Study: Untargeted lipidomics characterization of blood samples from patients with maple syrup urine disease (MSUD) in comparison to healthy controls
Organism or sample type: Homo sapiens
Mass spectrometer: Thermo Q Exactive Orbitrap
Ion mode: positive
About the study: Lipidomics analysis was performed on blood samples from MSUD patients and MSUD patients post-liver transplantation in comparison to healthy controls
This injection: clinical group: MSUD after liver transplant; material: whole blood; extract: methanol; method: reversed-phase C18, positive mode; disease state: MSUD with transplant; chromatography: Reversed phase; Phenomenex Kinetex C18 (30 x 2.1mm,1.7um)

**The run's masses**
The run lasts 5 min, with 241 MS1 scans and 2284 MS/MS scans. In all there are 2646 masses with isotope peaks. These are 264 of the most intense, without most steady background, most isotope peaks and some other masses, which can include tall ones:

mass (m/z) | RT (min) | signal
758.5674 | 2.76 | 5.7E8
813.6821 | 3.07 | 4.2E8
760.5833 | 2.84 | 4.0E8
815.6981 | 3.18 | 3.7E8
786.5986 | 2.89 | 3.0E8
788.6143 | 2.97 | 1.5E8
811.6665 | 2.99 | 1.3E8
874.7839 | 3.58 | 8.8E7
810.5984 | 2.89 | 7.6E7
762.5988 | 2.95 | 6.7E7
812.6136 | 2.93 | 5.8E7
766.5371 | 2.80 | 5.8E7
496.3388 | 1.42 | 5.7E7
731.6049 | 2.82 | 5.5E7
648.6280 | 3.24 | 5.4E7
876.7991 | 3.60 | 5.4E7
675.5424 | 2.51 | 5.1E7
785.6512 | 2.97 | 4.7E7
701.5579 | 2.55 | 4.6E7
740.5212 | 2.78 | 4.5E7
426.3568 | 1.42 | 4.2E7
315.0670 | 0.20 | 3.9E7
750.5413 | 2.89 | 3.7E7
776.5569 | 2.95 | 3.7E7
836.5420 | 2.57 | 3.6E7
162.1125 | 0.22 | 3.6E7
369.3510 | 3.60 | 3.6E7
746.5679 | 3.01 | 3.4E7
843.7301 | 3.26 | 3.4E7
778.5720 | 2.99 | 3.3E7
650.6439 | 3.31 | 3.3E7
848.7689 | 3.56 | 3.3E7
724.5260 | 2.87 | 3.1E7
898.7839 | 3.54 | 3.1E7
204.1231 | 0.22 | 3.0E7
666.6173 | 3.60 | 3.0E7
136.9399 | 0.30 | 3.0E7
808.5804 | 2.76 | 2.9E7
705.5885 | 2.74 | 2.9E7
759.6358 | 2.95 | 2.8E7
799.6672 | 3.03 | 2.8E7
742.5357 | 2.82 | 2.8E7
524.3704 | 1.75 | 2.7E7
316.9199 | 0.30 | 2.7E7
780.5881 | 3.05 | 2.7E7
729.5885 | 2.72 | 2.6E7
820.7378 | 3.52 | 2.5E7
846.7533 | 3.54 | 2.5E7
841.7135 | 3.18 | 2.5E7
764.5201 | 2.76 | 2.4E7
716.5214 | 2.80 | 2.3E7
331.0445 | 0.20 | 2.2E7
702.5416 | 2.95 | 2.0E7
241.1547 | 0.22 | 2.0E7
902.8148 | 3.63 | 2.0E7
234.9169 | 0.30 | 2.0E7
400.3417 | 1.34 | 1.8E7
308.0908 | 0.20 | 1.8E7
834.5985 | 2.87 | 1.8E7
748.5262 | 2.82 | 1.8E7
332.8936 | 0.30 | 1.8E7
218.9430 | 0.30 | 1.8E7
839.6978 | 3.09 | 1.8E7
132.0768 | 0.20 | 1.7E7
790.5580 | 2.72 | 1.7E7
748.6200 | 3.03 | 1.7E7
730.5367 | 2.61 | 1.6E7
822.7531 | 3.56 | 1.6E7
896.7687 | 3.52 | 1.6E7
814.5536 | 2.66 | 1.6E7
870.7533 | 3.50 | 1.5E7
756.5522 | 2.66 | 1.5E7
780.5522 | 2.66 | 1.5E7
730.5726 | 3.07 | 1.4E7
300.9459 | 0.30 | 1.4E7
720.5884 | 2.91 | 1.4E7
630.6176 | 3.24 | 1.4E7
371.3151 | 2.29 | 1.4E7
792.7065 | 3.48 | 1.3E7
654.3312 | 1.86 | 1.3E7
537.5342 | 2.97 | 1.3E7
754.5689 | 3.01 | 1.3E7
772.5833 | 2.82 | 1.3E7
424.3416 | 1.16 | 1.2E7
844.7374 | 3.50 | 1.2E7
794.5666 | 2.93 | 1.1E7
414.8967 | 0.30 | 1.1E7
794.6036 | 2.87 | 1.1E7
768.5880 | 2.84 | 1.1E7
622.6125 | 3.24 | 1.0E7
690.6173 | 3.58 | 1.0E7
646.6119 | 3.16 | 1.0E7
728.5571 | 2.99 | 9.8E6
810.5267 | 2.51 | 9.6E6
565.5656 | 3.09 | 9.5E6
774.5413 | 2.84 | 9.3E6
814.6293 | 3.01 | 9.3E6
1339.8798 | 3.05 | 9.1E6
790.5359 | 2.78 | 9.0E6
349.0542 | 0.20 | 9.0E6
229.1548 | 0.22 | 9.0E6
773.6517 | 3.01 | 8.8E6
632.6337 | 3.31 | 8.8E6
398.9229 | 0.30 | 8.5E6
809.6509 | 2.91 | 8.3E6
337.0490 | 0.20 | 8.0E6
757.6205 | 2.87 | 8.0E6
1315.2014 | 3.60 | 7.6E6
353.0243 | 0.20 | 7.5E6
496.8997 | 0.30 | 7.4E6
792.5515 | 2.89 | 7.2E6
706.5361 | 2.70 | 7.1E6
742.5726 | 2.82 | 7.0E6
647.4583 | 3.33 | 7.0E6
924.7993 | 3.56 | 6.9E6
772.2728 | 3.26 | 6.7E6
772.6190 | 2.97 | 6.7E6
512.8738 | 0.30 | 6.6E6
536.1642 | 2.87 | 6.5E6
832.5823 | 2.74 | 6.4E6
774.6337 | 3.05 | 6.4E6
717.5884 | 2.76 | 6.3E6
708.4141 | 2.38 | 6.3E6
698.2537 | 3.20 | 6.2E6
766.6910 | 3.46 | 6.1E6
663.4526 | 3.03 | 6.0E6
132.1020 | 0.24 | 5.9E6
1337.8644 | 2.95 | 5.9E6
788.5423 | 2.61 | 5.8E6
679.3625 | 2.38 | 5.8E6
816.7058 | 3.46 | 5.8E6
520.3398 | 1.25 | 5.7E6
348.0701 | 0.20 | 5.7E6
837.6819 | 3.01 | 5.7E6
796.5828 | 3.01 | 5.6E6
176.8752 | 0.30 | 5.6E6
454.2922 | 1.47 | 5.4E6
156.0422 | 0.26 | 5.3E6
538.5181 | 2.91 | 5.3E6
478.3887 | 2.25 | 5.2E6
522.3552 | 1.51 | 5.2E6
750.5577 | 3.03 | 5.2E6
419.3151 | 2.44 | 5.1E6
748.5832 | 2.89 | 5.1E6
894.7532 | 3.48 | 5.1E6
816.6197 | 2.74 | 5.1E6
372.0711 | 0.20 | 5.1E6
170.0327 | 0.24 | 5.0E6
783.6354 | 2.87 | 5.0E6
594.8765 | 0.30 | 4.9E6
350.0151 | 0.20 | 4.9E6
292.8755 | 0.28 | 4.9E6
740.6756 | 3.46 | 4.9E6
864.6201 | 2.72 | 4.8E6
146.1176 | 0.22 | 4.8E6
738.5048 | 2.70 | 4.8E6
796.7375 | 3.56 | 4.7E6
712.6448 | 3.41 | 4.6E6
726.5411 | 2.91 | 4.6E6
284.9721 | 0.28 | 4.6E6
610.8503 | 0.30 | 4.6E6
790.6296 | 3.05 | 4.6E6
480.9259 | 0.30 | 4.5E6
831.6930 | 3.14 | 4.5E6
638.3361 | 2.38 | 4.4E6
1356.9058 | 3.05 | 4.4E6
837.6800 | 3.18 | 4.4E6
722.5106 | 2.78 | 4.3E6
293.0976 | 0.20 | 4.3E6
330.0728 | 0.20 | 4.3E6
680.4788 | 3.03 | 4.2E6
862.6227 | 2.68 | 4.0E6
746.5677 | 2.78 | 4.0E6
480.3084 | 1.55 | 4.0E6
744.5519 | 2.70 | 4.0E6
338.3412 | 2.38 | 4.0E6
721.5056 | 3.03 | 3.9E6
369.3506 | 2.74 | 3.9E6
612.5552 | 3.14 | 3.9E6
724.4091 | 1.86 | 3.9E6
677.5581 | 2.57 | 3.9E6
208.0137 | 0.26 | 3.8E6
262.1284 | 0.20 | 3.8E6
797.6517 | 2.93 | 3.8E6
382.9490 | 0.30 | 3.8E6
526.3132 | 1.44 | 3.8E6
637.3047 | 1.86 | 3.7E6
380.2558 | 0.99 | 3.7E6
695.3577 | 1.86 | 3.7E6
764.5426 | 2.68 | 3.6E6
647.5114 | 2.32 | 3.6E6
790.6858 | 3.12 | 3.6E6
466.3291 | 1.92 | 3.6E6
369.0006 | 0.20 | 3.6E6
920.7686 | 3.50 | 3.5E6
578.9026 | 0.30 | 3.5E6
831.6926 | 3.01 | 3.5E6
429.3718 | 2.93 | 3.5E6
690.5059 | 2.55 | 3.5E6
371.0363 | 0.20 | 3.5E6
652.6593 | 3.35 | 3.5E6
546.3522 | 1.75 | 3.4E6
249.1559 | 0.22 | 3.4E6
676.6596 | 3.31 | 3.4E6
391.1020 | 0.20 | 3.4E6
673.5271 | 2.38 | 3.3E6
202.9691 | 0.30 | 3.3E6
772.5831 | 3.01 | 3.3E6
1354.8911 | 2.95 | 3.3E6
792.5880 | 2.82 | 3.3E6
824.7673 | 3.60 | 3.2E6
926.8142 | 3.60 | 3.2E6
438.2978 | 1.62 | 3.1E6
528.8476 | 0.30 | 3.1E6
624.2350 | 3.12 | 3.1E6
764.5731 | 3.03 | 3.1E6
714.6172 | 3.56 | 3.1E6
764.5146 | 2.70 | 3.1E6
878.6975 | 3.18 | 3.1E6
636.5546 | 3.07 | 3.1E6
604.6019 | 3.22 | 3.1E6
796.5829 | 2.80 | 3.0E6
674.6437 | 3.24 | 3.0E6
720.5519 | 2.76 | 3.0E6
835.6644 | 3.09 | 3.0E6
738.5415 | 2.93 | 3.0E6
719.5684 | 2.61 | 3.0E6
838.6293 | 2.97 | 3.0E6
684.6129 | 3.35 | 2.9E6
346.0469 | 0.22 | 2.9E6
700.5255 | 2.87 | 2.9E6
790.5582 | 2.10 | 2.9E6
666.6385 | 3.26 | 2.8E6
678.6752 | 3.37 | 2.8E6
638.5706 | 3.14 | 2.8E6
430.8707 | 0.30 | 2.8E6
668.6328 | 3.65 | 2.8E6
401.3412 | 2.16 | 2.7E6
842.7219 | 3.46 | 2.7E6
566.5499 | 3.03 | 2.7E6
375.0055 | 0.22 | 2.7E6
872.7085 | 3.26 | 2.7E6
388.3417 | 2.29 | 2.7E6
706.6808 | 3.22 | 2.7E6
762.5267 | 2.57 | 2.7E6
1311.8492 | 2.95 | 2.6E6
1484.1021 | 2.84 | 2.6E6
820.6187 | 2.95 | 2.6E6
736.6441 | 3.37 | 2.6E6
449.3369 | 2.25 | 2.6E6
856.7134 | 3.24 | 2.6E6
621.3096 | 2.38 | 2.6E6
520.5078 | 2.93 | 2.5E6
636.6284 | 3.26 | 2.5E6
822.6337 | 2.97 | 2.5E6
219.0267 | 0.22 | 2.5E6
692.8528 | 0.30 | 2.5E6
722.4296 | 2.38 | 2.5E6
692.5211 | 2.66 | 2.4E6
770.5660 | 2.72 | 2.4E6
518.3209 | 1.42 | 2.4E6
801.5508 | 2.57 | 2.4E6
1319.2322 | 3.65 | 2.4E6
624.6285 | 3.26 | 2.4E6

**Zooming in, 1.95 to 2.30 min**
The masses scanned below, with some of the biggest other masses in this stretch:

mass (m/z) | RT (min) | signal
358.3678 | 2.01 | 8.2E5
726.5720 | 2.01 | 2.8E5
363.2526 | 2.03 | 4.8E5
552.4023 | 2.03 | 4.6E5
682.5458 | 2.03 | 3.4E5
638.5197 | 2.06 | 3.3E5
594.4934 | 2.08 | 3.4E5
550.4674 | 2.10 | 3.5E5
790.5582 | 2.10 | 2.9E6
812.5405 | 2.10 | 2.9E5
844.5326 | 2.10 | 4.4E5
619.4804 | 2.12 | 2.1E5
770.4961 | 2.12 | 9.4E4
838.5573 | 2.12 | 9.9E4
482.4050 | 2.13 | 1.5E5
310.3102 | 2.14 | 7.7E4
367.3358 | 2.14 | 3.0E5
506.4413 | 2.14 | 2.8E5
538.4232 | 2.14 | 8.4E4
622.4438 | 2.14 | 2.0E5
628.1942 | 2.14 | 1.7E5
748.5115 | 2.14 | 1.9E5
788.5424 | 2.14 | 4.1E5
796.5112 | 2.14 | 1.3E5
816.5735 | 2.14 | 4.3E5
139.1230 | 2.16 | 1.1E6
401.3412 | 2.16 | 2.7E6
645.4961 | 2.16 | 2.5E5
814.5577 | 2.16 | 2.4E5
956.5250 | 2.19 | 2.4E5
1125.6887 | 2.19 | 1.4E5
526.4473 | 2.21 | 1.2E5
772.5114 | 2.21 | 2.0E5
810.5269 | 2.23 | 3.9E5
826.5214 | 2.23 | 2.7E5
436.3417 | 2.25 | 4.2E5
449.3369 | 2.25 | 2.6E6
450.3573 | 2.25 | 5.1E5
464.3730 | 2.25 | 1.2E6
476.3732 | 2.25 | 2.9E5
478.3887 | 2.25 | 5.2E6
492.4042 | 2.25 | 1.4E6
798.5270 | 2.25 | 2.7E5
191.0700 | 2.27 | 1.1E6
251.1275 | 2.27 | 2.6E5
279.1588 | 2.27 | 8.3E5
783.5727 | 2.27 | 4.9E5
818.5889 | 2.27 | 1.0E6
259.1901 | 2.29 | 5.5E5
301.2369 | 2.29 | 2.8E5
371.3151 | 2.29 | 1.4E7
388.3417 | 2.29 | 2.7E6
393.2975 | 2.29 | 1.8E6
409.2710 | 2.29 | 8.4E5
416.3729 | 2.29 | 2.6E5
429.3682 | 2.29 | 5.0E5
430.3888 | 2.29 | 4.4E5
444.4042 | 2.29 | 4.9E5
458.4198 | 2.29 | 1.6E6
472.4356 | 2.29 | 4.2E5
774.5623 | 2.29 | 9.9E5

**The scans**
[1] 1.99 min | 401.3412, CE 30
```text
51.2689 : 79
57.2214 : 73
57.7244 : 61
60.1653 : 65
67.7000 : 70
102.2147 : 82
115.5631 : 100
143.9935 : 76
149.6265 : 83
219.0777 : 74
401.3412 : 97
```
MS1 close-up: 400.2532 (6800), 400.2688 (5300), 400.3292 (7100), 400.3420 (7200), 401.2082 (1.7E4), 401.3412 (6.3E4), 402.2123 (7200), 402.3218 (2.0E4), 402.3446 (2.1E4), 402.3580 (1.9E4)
Ion formula C27H45O2+; adduct and structure open. This scan alone may not settle the call. Some main peaks are unassigned, so the spectrum may be mixed.

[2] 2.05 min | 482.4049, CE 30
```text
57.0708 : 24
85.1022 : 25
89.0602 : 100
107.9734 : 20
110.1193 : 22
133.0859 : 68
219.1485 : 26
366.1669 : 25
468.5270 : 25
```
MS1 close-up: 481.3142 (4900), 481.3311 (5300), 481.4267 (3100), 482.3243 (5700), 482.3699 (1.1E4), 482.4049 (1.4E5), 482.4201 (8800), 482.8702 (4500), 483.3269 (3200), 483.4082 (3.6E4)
Ion formula C25H56NO7+; adduct and structure open. (p = 0.97) Class: Organooxygen compounds. This scan alone may not settle the call.

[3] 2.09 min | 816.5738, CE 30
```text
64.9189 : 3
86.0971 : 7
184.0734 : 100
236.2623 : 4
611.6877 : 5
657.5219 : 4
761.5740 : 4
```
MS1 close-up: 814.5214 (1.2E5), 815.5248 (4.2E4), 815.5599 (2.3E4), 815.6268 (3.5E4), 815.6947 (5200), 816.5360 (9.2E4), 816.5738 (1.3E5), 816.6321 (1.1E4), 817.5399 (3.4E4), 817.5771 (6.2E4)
Probably PC 36:3;O2, C44H82NO10P, as [M+H]+. (p = 0.72)

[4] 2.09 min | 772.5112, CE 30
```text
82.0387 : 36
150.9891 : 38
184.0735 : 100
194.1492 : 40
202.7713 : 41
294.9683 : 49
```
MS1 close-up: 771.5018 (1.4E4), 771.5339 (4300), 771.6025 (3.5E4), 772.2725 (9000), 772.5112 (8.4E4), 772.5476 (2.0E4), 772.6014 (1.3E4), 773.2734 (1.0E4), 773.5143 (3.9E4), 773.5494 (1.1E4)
Probably PS 35:3, C41H74NO10P, as [M+H]+. Some main peaks are unassigned, so the spectrum may be mixed.

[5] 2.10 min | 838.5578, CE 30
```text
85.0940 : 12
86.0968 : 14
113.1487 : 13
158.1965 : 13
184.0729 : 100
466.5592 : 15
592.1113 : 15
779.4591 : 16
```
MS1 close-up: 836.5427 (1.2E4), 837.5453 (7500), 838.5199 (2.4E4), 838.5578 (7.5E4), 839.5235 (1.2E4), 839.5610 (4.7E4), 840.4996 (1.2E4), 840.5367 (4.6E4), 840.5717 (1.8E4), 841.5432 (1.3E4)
Elutes with scan 3, and the two masses fit one molecule, C44H82NO10P, as [M+H]+ there and [M+Na]+ here. That would make the ion C44H82NNaO10P+.

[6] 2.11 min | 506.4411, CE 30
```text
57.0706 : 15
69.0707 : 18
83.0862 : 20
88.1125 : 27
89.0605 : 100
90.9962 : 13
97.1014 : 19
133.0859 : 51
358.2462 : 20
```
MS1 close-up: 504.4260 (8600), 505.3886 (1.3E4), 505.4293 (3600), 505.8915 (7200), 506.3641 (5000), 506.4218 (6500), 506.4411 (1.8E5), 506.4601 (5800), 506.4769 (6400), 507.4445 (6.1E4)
Ion formula probably C28H60NO6+. (p = 0.66)

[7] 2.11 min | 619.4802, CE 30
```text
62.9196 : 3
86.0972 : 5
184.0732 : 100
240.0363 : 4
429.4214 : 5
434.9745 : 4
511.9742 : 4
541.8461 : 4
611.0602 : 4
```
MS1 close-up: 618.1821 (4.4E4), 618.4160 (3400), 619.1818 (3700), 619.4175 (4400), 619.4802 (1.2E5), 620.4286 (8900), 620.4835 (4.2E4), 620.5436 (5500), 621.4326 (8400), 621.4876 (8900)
Lipid: SM 28:1;O2 (C33H67N2O6P, [M+H]+).

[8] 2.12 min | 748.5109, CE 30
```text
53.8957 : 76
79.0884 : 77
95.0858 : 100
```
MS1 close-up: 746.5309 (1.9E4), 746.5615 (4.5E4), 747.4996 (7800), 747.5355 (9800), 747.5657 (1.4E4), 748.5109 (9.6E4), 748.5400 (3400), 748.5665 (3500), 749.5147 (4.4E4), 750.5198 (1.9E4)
Ion formula probably C39H75NO10P+.

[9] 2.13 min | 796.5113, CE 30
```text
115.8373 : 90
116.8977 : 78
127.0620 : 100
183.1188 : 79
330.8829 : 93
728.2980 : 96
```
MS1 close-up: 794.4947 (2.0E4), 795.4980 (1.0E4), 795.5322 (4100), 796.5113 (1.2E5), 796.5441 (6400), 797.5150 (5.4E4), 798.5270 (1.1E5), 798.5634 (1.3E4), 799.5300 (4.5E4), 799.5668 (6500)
Ion formula probably C43H75NO10P+. This scan alone may not settle the call. Some main peaks are unassigned, so the spectrum may be mixed.

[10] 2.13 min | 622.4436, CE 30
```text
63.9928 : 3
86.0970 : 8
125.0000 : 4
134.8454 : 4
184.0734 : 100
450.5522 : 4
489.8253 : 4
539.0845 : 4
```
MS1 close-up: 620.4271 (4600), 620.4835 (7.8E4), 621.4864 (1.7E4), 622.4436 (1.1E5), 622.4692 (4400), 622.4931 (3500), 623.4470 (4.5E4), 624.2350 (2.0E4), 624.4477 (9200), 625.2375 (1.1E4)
Lipid: PC 24:0 (C32H64NO8P, [M+H]+).

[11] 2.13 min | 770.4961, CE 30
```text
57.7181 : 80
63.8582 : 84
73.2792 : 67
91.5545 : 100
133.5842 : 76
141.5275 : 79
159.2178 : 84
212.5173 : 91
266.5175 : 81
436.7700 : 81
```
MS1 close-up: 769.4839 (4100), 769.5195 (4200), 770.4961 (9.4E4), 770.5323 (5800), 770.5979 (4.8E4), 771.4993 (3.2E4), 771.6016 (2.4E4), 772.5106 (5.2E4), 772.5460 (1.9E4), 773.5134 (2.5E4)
Ion formula probably C39H74NNaO10P+. Another ion of the same compound would help confirm this. Some main peaks are unassigned, so the spectrum may be mixed.

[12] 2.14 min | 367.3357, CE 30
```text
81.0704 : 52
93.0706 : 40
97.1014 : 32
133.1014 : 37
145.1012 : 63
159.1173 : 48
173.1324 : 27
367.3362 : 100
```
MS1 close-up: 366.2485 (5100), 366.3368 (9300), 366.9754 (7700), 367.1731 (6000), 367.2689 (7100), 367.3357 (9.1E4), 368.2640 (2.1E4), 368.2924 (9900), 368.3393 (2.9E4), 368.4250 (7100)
Fragment formulas: 159.1173 C12H15+, 145.1012 C11H13+, 93.0706 C7H9+, 81.0704 C6H9+. Ion formula probably C27H43+. (p = 0.65)

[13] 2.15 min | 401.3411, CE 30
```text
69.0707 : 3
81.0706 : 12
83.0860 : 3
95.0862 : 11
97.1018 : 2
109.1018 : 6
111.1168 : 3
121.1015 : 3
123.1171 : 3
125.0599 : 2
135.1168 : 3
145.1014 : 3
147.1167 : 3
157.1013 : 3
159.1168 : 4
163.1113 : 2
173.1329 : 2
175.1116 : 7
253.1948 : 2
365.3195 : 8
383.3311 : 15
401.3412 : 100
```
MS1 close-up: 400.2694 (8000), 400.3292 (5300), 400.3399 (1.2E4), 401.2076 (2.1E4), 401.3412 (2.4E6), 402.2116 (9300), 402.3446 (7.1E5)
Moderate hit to 7-Oxocholesterol, C1=C2CC(O)CCC2(C)C2CCC3(C)C(C(C)CCCC(C)C)CCC3C2C1=O; C27H44O2 as [M+H]+. The formula is firmer than the structure. Compound class: Lipids and lipid-like molecules > Steroids and steroid derivatives.

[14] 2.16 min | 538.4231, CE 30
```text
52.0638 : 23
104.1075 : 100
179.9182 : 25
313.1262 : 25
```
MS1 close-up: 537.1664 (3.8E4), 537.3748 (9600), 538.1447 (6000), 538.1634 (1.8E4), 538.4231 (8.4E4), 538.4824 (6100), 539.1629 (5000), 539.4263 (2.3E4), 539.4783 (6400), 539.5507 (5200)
Probably LPC O-20:0, C28H60NO6P, as [M+H]+. (p = 0.81)

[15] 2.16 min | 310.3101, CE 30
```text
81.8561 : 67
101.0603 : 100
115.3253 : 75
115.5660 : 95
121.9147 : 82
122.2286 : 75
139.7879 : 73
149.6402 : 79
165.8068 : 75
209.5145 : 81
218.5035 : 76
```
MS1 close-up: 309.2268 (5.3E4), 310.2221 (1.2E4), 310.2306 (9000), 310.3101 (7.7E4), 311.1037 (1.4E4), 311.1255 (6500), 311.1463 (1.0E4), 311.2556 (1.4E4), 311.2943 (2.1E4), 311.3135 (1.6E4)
Ion formula probably C20H40NO+. Some main peaks are unassigned, so the spectrum may be mixed.

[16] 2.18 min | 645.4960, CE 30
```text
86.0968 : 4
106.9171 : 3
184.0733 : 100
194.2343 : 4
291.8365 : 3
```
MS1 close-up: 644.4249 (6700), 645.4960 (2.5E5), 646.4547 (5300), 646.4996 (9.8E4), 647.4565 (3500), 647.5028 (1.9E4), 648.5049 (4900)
Level 3: SM 30:2;O2 | C35H69N2O6P | [M+H]+. Sum composition; the individual chains are not resolved.

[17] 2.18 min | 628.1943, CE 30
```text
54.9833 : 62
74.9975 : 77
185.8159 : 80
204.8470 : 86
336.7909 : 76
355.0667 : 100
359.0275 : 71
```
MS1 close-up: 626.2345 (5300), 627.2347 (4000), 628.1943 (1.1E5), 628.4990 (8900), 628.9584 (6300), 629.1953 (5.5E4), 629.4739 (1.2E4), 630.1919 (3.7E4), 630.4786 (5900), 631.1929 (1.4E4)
Likely siloxane background ion. This scan alone may not settle the call. (p = 0.93)

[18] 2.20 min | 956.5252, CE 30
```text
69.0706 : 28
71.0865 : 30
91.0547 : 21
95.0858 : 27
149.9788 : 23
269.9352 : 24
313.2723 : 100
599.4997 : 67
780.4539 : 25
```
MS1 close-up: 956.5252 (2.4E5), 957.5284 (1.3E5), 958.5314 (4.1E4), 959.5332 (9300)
Peaks explained: 95.0858 C7H11+, 91.0547 C7H7+, 71.0865 C5H11+, 69.0706 C5H9+. Ion formula probably C45H84NO16P2+. (p = 0.59).
Chance of each structure for C45H80O16P2 [M+NH4]+: CCCCCC=CCC=CCCCCCCCC(=O)OCC(COP(=O)(O)OC1C(O)C(O)C(O)C(OP(=O)(O)O)C1O)OC(=O)CCCCCCCC=CCC=CCCCCC (17%); CCC=CCC=CCC=CCC=CCCCCCCC(=O)OCC(COP(=O)(O)OC1C(O)C(O)C(O)C(OP(=O)(O)O)C1O)OC(=O)CCCCCCCCCCCCCCC (4%); PIP(16:0/20:4(5Z,8Z,11Z,14Z)), CCCCCC=CCC=CCC=CCC=CCCCC(=O)OC(COC(=O)CCCCCCCCCCCCCCC)COP(=O)(O)OC1C(O)C(O)C(O)C(OP(=O)(O)O)C1O (4%); something else (75%)

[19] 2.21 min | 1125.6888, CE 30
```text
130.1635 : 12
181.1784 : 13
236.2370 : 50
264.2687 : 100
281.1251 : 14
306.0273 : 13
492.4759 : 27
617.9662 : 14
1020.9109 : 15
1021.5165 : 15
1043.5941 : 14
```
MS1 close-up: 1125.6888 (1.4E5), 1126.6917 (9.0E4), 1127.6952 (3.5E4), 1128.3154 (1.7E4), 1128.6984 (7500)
Likely formula C55H100N2O21 ([M+H]+, ion C55H101N2O21+).

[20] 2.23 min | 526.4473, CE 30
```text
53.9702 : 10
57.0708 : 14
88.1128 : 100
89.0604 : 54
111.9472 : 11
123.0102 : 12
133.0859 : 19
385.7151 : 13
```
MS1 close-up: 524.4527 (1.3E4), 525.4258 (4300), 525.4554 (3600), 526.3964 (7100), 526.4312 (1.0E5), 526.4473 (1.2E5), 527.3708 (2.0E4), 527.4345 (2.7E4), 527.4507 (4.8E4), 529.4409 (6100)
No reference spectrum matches. No confident formula.

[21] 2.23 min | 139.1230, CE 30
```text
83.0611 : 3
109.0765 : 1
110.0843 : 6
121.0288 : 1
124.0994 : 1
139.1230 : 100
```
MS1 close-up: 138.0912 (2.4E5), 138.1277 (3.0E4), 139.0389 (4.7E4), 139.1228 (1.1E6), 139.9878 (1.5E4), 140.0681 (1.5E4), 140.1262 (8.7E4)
Assigned product ions: 109.0765 C6H9N2+, 83.0611 C4H7N2+. Likely formula C8H14N2 ([M+H]+, ion C8H15N2+). (p = 0.81)

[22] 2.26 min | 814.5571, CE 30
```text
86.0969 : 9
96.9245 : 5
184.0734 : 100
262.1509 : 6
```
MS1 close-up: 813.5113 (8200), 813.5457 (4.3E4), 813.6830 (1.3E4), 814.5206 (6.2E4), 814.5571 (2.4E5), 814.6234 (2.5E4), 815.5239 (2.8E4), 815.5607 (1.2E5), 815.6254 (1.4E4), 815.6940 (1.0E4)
Fragment formulas: 184.0734 C5H15NO4P+, 86.0969 C5H12N+. Ion formula probably C44H81NO10P+. (p = 0.81). Class: Glycerophospholipids.
Chance of each structure: p-isopgf2-pc, CCCCCCCCCCCCCCCC(=O)OCC(COP(=O)([O-])OCC[N+](C)(C)C)OC(=O)CCCC=CCC1C(O)CC(O)C1C=CC(O)CCCCC as [M+H-H2O]+ (24%); CCC=CCC(O)C=CC1C2CC(OO2)C1CC=CCCCC(=O)OC(COCCCCCCCCCCCCCCCC)COP(=O)([O-])OCC[N+](C)(C)C as [M+H]+ (4%); CCCCCCCCCCCCCCC=COCC(COP(=O)([O-])OCC[N+](C)(C)C)OC(=O)CCCC=CCC1C(O)CC(=O)C1C=CC(O)CCCCC as [M+H]+ (4%); something else (68%)

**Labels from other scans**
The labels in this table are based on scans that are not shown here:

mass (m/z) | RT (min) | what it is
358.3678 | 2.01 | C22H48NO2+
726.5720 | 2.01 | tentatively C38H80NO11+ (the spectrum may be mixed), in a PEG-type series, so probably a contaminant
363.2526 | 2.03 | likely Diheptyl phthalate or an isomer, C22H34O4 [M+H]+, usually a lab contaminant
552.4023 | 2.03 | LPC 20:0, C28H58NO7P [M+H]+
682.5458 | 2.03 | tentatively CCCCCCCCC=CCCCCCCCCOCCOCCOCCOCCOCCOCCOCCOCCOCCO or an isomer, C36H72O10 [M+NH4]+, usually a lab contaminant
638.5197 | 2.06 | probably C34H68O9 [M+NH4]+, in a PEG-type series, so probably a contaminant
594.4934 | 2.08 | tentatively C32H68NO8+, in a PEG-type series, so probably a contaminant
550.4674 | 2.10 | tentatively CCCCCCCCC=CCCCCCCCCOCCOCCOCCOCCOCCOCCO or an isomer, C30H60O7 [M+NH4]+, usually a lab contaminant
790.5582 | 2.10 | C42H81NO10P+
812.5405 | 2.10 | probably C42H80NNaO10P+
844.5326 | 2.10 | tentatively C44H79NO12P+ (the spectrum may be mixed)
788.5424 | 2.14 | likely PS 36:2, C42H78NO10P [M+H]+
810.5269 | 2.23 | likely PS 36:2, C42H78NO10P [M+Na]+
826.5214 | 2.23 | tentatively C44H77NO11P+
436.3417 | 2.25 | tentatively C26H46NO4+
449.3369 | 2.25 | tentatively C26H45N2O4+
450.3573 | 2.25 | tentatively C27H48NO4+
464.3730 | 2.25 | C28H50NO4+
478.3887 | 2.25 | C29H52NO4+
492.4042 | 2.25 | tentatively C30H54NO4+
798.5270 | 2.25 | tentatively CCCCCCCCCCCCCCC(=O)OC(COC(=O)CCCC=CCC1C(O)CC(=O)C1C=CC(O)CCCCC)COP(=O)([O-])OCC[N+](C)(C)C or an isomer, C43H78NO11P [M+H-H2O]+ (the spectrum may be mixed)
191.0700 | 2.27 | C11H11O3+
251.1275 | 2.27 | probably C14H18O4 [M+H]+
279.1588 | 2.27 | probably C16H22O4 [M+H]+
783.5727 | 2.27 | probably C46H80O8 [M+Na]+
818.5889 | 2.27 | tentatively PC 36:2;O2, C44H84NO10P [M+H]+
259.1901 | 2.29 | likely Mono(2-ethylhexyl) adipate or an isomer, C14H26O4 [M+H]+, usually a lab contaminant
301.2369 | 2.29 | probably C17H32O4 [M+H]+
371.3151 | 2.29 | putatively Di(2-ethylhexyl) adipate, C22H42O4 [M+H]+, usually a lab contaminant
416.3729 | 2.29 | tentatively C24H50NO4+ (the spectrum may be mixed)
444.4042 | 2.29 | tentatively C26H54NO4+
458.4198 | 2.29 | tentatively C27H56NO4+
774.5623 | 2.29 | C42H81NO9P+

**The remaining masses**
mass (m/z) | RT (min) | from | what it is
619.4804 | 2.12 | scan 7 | SM 28:1;O2, C33H67N2O6P [M+H]+
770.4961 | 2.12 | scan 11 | tentatively C39H74NNaO10P+ (the spectrum may be mixed)
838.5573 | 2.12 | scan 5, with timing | probably [M+Na]+ of the molecule that gives 816.5735 (likely PC 36:3;O2)
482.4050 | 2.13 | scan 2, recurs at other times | probably C25H56NO7+ (perhaps background, or a peak's tail)
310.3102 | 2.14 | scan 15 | tentatively C20H40NO+ (the spectrum may be mixed)
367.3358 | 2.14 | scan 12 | tentatively C27H43+
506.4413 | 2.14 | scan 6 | tentatively C28H60NO6+, in a PEG-type series, so probably a contaminant
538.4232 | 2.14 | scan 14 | likely LPC O-20:0, C28H60NO6P [M+H]+
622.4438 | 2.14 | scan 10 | PC 24:0, C32H64NO8P [M+H]+
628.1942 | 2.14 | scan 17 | probably a siloxane background ion
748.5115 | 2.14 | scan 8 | tentatively C39H75NO10P+
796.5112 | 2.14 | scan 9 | tentatively C43H75NO10P+ (the spectrum may be mixed)
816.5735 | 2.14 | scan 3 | likely PC 36:3;O2, C44H82NO10P [M+H]+
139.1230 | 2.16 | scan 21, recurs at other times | probably C8H14N2 [M+H]+ (perhaps background, or a peak's tail)
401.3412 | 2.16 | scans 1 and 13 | tentatively 7-Oxocholesterol or an isomer, C27H44O2 [M+H]+
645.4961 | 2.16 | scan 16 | SM 30:2;O2, C35H69N2O6P [M+H]+
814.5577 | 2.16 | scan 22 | tentatively C44H81NO10P+
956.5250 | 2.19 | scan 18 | tentatively C45H84NO16P2+
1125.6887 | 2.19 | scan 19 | probably C55H100N2O21 [M+H]+
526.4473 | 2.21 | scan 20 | not assigned
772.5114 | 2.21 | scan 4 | likely PS 35:3, C41H74NO10P [M+H]+ (the spectrum may be mixed)
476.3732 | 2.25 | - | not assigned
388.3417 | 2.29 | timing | probably [M+NH4]+ of the molecule that gives 371.3151 (putatively Di(2-ethylhexyl) adipate), usually a lab contaminant
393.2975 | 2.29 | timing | probably [M+Na]+ of the molecule that gives 371.3151 (putatively Di(2-ethylhexyl) adipate), usually a lab contaminant
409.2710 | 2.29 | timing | probably [M+K]+ of the molecule that gives 371.3151 (putatively Di(2-ethylhexyl) adipate), usually a lab contaminant
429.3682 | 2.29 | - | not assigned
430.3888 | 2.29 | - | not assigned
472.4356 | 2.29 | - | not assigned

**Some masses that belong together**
- At 2.14 min, 2 masses probably come from one molecule, likely PC 36:3;O2 (C44H82NO10P): 816.5735 [M+H]+ and 838.5573 [M+Na]+.
- At 2.29 min, 4 masses probably come from one molecule, putatively Di(2-ethylhexyl) adipate (C22H42O4), usually a lab contaminant: 371.3151 [M+H]+, 393.2975 [M+Na]+, 388.3417 [M+NH4]+ and 409.2710 [M+K]+.